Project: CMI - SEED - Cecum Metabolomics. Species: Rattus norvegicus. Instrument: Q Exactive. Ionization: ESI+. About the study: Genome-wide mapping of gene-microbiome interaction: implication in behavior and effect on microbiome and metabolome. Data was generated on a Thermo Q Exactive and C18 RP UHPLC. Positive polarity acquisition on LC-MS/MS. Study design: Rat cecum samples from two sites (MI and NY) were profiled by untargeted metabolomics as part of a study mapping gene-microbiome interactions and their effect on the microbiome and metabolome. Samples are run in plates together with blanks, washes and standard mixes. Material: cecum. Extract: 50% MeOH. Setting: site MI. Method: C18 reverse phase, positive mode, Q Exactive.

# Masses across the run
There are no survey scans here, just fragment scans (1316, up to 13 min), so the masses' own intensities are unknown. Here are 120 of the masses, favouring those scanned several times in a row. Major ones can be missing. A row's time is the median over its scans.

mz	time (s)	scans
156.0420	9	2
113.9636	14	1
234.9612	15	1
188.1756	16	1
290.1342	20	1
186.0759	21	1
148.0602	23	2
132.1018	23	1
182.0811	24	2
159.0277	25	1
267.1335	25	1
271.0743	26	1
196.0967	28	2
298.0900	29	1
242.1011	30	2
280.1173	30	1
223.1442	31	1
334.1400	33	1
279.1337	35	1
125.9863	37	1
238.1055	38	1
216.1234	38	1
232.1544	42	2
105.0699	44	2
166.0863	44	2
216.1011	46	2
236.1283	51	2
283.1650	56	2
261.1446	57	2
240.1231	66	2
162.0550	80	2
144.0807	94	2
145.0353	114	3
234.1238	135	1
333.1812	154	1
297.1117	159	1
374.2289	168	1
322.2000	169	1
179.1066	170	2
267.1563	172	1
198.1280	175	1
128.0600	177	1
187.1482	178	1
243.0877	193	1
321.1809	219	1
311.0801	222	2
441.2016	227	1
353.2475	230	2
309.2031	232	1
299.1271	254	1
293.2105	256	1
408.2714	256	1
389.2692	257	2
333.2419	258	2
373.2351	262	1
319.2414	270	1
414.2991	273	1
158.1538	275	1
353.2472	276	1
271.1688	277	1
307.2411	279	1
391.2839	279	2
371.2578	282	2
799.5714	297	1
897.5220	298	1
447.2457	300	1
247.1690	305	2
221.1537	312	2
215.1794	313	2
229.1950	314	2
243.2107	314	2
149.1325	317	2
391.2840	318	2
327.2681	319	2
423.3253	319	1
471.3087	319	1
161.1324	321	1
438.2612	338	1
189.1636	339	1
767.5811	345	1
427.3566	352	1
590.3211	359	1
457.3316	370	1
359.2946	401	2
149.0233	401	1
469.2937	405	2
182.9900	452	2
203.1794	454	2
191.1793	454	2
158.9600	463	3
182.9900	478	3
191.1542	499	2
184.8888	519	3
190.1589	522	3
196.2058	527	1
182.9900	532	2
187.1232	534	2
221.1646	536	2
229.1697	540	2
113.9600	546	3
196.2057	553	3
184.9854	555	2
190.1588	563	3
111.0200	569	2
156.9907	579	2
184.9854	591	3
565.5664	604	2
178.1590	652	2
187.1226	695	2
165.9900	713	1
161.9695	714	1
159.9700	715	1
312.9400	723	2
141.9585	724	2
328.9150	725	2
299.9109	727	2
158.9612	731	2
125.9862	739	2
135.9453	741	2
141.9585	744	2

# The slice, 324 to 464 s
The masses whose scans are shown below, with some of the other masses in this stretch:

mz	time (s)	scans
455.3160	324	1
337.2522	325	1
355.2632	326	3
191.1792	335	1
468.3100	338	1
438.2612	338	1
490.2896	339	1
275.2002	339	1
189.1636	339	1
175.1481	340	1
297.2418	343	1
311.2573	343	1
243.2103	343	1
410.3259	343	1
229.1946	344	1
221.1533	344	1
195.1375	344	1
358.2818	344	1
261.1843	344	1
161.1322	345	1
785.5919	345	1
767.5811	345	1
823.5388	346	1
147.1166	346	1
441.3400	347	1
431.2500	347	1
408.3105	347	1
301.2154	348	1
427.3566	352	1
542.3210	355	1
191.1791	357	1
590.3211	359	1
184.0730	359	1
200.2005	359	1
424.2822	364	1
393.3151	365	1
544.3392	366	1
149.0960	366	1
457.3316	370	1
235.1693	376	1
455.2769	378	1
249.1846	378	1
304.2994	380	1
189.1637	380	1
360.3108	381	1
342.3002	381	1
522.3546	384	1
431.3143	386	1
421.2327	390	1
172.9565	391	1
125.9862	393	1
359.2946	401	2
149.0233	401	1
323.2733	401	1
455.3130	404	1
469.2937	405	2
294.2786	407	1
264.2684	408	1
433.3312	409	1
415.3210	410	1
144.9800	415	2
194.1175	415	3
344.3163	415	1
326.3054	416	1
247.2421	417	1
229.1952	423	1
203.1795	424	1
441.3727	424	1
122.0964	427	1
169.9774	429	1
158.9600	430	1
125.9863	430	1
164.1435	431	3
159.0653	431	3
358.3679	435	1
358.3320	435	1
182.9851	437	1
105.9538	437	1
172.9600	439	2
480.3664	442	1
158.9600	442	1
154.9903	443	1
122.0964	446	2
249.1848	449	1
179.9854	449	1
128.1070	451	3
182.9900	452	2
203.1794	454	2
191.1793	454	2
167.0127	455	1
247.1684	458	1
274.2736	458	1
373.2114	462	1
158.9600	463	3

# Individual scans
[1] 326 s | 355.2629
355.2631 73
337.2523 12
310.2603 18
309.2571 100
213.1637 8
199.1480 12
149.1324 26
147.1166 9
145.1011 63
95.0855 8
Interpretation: The ion is C24H35O2+. (p = 1.00). Class: Steroids and steroid derivatives.
Peak assignments: 95.0855 C7H11+; 145.1011 C11H13+; 147.1166 C11H15+; 149.1324 C11H17+; 199.1480 C15H19+; 213.1637 C16H21+; 309.2571 C23H33+ (loss of CH2O2); 337.2523 C24H33O+ (loss of H2O); 355.2631 C24H35O2+ precursor

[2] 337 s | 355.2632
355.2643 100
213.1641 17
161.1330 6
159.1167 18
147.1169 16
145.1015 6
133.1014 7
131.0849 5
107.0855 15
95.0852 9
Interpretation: The ion is C24H35O2+. (p = 1.00).
Peak assignments: 95.0852 C7H11+; 107.0855 C8H11+; 131.0849 C10H11+; 133.1014 C10H13+; 145.1015 C11H13+; 147.1169 C11H15+; 159.1167 C12H15+; 161.1330 C12H17+; 213.1641 C16H21+; 355.2643 C24H35O2+ precursor

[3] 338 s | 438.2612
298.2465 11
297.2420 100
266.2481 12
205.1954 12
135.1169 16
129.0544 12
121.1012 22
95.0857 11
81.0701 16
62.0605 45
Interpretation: Level 3: LPE 15:1 | C20H40NO7P | [M+H]+.
Peak assignments: 62.0605 C2H8NO+; 81.0701 C6H9+; 95.0857 C7H11+; 121.1012 C9H13+; 129.0544 C6H9O3+; 135.1169 C10H15+; 205.1954 C15H25+; 266.2481 C17H32NO+; 297.2420 C18H33O3+

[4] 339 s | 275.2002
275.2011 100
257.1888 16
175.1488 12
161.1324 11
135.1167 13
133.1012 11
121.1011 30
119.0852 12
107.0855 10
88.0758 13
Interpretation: The ion is C18H27O2+. (p = 1.00).
Peak assignments: 107.0855 C8H11+; 119.0852 C9H11+; 121.1011 C9H13+; 133.1012 C10H13+; 135.1167 C10H15+; 161.1324 C12H17+; 175.1488 C13H19+; 275.2011 C18H27O2+ precursor

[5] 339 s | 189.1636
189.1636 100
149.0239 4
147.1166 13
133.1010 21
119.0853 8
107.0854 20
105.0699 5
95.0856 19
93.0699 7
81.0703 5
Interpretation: The ion is C14H21+. (p = 1.00).
Peak assignments: 81.0703 C6H9+; 93.0699 C7H9+ (loss of C7H12); 95.0856 C7H11+ (loss of C7H10); 105.0699 C8H9+ (loss of C6H12); 107.0854 C8H11+ (loss of C6H10); 119.0853 C9H11+ (loss of C5H10); 133.1010 C10H13+ (loss of C4H8); 147.1166 C11H15+ (loss of C3H6); 189.1636 C14H21+ precursor

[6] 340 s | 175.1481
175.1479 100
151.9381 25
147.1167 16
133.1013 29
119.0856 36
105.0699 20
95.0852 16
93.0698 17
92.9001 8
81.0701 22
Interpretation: The ion is C13H19+. (p = 1.00).
Peak assignments: 81.0701 C6H9+ (loss of C7H10); 93.0698 C7H9+ (loss of C6H10); 95.0852 C7H11+ (loss of C6H8); 105.0699 C8H9+ (loss of C5H10); 119.0856 C9H11+ (loss of C4H8); 133.1013 C10H13+ (loss of C3H6); 147.1167 C11H15+ (loss of C2H4); 175.1479 C13H19+ precursor

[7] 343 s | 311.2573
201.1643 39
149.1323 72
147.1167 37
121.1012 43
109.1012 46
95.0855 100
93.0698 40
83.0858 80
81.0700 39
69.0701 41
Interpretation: The ion is C19H35O3+. (p = 1.00).
Peak assignments: 69.0701 C5H9+; 81.0700 C6H9+; 83.0858 C6H11+; 93.0698 C7H9+; 95.0855 C7H11+; 109.1012 C8H13+; 121.1012 C9H13+; 147.1167 C11H15+; 149.1323 C11H17+

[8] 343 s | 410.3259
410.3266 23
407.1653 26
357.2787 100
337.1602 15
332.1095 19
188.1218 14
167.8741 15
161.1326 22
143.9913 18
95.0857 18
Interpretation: The ion is C24H44NO4+. (p = 0.98).
Ranked candidates for C24H40O4 [M+NH4]+: 18% Hyodeoxycholic acid, CC(CCC(=O)O)C1CCC2C3CC(O)C4CC(O)CCC4(C)C3CCC12C; 5% CCC1C(O)C2C3CCC(C(C)CCC(=O)O)C3CCC2C2CCC(O)CC12; 5% Isodeoxycholic acid, CC(CCC(=O)O)C1CCC2C3C(O)CC4CCCCC4(C)C3CC(O)C12C; 4% Deoxycholic acid, CC(CCC(=O)O)C1CCC2C3CCC4CC(O)CCC4(C)C3CC(O)C12C; 68% none of these
Peak assignments: 95.0857 C7H11+; 161.1326 C12H17+; 357.2787 C24H37O2+ (loss of 2 H2O + NH3); 410.3266 C24H44NO4+ precursor

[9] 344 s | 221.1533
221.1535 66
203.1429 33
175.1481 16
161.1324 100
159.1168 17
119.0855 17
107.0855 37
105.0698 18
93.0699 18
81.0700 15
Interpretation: The ion is C14H21O2+. (p = 1.00).
Peak assignments: 81.0700 C6H9+; 93.0699 C7H9+; 105.0698 C8H9+; 107.0855 C8H11+; 119.0855 C9H11+; 159.1168 C12H15+ (loss of C2H6O2); 161.1324 C12H17+ (loss of C2H4O2); 175.1481 C13H19+ (loss of CH2O2); 203.1429 C14H19O+ (loss of H2O); 221.1535 C14H21O2+ precursor

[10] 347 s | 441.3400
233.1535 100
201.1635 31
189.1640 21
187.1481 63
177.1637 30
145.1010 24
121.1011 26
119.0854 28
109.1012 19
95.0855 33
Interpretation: Tentative formulas, best first: C26H49O3S+ 0.49. Small ions: 145.1010 C11H13+, 121.1011 C9H13+, 119.0854 C9H11+, 109.1012 C8H13+, 95.0855 C7H11+.

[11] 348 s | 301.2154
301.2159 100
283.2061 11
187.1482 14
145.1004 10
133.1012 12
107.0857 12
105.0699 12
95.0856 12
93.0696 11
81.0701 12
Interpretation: Losses from the precursor: H2O to 283.2061. Small ions: 133.1012 C10H13+, 107.0857 C8H11+, 105.0699 C8H9+, 95.0856 C7H11+, 93.0696 C7H9+, 81.0701 C6H9+.

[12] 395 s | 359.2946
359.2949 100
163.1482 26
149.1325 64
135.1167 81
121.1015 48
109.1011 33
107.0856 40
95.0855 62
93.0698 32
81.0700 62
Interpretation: C24H40O3, seen as [M+H-H2O]+. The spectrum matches Lithocholic acid, OC(=O)CCC(C)C1CCC2C3CCC4CC(O)CCC4(C)C3CCC12C (MSI level 2).
Peak assignments: 81.0700 C6H9+; 93.0698 C7H9+; 95.0855 C7H11+; 107.0856 C8H11+; 109.1011 C8H13+; 121.1015 C9H13+; 135.1167 C10H15+; 149.1325 C11H17+; 163.1482 C12H19+; 359.2949 C24H39O2+ precursor

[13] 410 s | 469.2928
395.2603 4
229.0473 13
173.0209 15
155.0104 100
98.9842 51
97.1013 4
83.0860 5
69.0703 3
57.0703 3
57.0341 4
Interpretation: Lipid LPG O-16:1 (C22H45O8P, [M+H]+); chains and positions are not fixed. (p = 0.92).
Peak assignments: 83.0860 C6H11+; 97.1013 C7H13+; 98.9842 H4O4P+; 155.0104 C3H8O5P+; 173.0209 C3H10O6P+; 229.0473 C6H14O7P+

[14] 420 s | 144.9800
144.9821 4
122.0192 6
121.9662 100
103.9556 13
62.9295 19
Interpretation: Reads as inorganic or metal-containing ion. A better scan would help confirm this. (p = 0.78)

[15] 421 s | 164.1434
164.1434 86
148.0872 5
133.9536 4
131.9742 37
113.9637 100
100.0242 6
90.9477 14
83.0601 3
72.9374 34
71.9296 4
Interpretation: Reads as inorganic or metal-containing ion. (p = 0.80)

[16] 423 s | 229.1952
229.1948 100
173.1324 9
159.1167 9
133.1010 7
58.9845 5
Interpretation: The ion is C17H25+. (p = 0.99).
Peak assignments: 133.1010 C10H13+ (loss of C7H12); 159.1167 C12H15+ (loss of C5H10); 173.1324 C13H17+ (loss of C4H8); 229.1948 C17H25+ precursor

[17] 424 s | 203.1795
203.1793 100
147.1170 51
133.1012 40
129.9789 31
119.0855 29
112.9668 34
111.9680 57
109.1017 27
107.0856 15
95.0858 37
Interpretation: The ion is C15H23+. (p = 1.00).
Peak assignments: 95.0858 C7H11+; 107.0856 C8H11+ (loss of C7H12); 109.1017 C8H13+ (loss of C7H10); 119.0855 C9H11+ (loss of C6H12); 133.1012 C10H13+ (loss of C5H10); 147.1170 C11H15+ (loss of C4H8); 203.1793 C15H23+ precursor

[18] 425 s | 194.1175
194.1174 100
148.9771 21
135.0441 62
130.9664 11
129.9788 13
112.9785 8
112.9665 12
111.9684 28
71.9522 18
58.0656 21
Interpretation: Likely formula C11H16NO2 ([M]+, ion C11H16NO2+).

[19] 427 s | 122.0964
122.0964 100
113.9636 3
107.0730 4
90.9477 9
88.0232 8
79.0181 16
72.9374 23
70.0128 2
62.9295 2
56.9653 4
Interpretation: Tentative composition C8H12N+.

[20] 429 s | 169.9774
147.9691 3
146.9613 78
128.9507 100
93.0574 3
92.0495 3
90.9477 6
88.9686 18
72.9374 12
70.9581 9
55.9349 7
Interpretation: Reads as inorganic or metal-containing ion. (p = 0.80)

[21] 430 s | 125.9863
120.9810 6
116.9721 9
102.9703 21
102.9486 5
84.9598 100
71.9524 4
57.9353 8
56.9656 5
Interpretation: Reads as inorganic or metal-containing ion. (p = 0.80)

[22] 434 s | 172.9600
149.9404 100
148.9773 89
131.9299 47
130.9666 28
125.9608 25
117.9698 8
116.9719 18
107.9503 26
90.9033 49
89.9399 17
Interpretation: Reads as inorganic or metal-containing ion. (p = 0.80)

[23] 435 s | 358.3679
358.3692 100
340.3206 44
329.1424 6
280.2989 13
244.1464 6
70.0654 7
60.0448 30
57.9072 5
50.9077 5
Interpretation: The ion is C22H48NO2+. A better scan would help confirm this.

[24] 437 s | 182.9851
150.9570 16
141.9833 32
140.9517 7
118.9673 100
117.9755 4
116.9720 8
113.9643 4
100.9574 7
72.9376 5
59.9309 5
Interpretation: Reads as inorganic or metal-containing ion. (p = 0.80)

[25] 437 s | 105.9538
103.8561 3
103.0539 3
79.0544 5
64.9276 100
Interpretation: Reads as inorganic or metal-containing ion. A better scan would help confirm this. (p = 0.78)

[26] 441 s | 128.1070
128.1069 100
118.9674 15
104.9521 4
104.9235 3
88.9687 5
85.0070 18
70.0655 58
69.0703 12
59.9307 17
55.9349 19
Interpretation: The ion is C7H14NO+. (p = 0.96).
Peak assignments: 69.0703 C5H9+ (loss of C2H5NO); 70.0655 C4H8N+ (loss of C3H6O); 128.1069 C7H14NO+ precursor

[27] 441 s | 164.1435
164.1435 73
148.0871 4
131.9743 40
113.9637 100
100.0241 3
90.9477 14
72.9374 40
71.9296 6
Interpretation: Reads as inorganic or metal-containing ion. (p = 0.80)

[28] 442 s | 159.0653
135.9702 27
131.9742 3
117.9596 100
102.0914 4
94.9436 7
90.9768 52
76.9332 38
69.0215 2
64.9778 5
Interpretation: Reads as inorganic or metal-containing ion. (p = 0.80)

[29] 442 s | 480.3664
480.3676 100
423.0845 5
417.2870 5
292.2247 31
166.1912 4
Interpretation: The ion is C26H51NNaO5+. A better scan would help confirm this. (p = 0.91).
Peak assignments: 292.2247 C16H31NNaO2+; 480.3676 C26H51NNaO5+ precursor

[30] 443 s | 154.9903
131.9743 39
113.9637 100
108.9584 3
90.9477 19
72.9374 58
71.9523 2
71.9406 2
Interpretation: Reads as inorganic or metal-containing ion. (p = 0.80)

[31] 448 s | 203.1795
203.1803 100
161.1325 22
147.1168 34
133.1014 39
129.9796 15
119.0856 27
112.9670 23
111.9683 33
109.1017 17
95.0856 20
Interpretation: The ion is C15H23+. (p = 1.00).
Peak assignments: 95.0856 C7H11+; 109.1017 C8H13+ (loss of C7H10); 119.0856 C9H11+ (loss of C6H12); 133.1014 C10H13+ (loss of C5H10); 147.1168 C11H15+ (loss of C4H8); 161.1325 C12H17+ (loss of C3H6); 203.1803 C15H23+ precursor

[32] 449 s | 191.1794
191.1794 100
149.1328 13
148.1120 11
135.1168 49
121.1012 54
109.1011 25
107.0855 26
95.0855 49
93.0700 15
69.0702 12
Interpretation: The ion is C14H23+. (p = 1.00).
Peak assignments: 69.0702 C5H9+; 93.0700 C7H9+ (loss of C7H14); 95.0855 C7H11+ (loss of C7H12); 107.0855 C8H11+ (loss of C6H12); 109.1011 C8H13+ (loss of C6H10); 121.1012 C9H13+ (loss of C5H10); 135.1168 C10H15+ (loss of C4H8); 149.1328 C11H17+ (loss of C3H6); 191.1794 C14H23+ precursor

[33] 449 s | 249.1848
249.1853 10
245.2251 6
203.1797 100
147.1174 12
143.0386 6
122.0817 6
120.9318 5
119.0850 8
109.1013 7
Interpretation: Likely formula C16H24O2 ([M+H]+, ion C16H25O2+). (p = 0.90).
Ranked candidates for C16H24O2 [M+H]+: 6% CC1(C)CCCC2(C)C3CCOC(=O)C3=CCC12; 4% CC1=CCC2C(C)(C)CCCC23C(=O)OCCC13; 3% CC(C)C1CCC2(C)C(C)CC=C3C(=O)OC1C32; 87% none of these
Peak assignments: 109.1013 C8H13+; 119.0850 C9H11+; 147.1174 C11H15+; 203.1797 C15H23+ (loss of CH2O2); 249.1853 C16H25O2+ precursor

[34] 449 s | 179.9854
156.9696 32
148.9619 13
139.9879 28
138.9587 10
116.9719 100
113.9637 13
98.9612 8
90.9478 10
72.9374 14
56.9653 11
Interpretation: Likely iron adduct ion: FeC5H6N3O+. (p = 0.97)

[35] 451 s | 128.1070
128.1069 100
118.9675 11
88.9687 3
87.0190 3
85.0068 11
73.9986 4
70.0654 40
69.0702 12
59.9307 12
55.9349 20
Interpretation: The ion is C7H14NO+.

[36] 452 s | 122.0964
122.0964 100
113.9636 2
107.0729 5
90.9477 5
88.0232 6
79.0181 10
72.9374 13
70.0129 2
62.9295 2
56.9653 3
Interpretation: The ion is C8H12N+. A better scan would help confirm this.

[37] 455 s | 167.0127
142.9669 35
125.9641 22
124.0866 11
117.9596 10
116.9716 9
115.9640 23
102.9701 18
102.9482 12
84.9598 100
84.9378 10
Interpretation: Reads as inorganic or metal-containing ion. (p = 0.80)

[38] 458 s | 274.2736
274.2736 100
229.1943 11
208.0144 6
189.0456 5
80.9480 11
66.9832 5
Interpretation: Tentative composition C16H36NO2+.

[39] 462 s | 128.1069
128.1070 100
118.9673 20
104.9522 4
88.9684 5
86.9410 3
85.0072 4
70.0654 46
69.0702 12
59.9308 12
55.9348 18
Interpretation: The ion is C7H14NO+. (p = 0.96).
Peak assignments: 69.0702 C5H9+ (loss of C2H5NO); 70.0654 C4H8N+ (loss of C3H6O); 128.1070 C7H14NO+ precursor

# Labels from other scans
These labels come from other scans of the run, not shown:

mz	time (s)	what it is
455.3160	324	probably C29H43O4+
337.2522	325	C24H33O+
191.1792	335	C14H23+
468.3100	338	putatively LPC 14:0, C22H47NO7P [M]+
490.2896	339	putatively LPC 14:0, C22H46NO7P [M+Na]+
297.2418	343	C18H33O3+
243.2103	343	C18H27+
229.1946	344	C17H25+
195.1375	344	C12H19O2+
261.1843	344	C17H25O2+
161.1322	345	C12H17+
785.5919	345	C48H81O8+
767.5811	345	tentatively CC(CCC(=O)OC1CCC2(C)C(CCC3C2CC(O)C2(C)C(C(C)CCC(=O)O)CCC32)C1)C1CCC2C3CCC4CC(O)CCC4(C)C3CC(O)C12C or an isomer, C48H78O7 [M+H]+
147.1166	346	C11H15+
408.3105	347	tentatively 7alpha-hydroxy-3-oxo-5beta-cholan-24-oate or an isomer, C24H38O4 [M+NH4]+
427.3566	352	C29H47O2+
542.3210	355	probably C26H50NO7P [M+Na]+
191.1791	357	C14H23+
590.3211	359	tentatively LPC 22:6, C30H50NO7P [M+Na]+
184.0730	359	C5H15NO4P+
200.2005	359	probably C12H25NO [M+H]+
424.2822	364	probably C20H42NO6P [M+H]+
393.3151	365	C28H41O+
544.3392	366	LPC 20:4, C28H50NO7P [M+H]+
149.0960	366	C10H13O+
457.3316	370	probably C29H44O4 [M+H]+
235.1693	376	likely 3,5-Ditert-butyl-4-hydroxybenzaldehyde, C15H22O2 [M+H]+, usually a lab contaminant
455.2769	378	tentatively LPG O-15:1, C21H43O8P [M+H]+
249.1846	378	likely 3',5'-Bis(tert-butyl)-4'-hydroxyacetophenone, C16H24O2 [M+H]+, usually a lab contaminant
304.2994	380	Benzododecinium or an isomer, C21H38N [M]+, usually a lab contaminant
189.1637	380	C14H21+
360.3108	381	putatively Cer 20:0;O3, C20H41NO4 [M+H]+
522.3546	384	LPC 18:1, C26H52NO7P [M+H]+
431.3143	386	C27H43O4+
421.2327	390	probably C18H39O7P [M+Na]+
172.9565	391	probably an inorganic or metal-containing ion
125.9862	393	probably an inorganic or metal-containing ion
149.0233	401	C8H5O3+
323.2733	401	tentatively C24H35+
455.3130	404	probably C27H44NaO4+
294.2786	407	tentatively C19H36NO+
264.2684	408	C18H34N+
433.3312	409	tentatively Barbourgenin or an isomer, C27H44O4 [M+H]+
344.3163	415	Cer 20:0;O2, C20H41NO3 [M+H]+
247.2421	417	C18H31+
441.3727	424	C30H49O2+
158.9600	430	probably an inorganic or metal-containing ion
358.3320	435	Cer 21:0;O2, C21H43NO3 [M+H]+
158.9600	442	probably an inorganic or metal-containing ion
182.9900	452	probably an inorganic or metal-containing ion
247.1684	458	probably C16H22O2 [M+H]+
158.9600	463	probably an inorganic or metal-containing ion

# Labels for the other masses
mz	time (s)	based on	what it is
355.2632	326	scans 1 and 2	C24H35O2+
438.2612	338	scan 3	LPE 15:1, C20H40NO7P [M+H]+
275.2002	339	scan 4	C18H27O2+
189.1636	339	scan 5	C14H21+
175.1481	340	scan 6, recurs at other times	C13H19+ (perhaps background, or a peak's tail)
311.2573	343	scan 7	C19H35O3+
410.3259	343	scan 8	C24H44NO4+
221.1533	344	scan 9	C14H21O2+
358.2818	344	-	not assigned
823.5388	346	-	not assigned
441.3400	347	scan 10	not assigned
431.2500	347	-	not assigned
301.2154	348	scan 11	not assigned
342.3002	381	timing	probably [M+H-H2O]+ of the molecule that gives 360.3108 (putatively Cer 20:0;O3)
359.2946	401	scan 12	putatively Lithocholic acid, C24H40O3 [M+H-H2O]+
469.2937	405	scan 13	LPG O-16:1, C22H45O8P [M+H]+
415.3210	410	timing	probably [M+H-H2O]+ of the molecule that gives 433.3312 (tentatively Barbourgenin or an isomer)
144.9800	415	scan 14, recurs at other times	probably an inorganic or metal-containing ion (perhaps background, or a peak's tail)
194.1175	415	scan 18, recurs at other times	probably C11H16NO2 [M]+ (perhaps background, or a peak's tail)
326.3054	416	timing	probably [M+H-H2O]+ of the molecule that gives 344.3163 (Cer 20:0;O2)
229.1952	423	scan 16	C17H25+
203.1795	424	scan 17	C15H23+
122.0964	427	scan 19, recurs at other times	tentatively C8H12N+ (perhaps background, or a peak's tail)
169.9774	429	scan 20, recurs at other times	probably an inorganic or metal-containing ion (perhaps background, or a peak's tail)
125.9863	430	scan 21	probably an inorganic or metal-containing ion
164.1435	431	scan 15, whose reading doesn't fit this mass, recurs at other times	not assigned (perhaps background, or a peak's tail)
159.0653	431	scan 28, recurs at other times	probably an inorganic or metal-containing ion (perhaps background, or a peak's tail)
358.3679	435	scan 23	probably C22H48NO2+
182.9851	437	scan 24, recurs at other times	probably an inorganic or metal-containing ion (perhaps background, or a peak's tail)
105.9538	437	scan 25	probably an inorganic or metal-containing ion
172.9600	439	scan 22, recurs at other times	probably an inorganic or metal-containing ion (perhaps background, or a peak's tail)
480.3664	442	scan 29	probably C26H51NNaO5+
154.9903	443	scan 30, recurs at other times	probably an inorganic or metal-containing ion (perhaps background, or a peak's tail)
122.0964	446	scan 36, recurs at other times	probably C8H12N+ (perhaps background, or a peak's tail)
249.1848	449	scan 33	probably C16H24O2 [M+H]+
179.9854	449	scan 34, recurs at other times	probably an iron adduct ion (perhaps background, or a peak's tail)
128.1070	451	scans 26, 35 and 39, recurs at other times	C7H14NO+ (perhaps background, or a peak's tail)
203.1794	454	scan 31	C15H23+
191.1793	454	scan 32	C14H23+
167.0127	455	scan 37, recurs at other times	probably an inorganic or metal-containing ion (perhaps background, or a peak's tail)
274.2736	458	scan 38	tentatively C16H36NO2+
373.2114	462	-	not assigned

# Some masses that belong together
- At 381 s, 2 masses probably come from one molecule, putatively Cer 20:0;O3 (C20H41NO4): 360.3108 [M+H]+ and 342.3002 [M+H-H2O]+.
- At 409 s, 2 masses probably come from one molecule, tentatively Barbourgenin or an isomer (C27H44O4): 433.3312 [M+H]+ and 415.3210 [M+H-H2O]+.
- At 415 s, 2 masses probably come from one molecule, Cer 20:0;O2 (C20H41NO3): 344.3163 [M+H]+ and 326.3054 [M+H-H2O]+.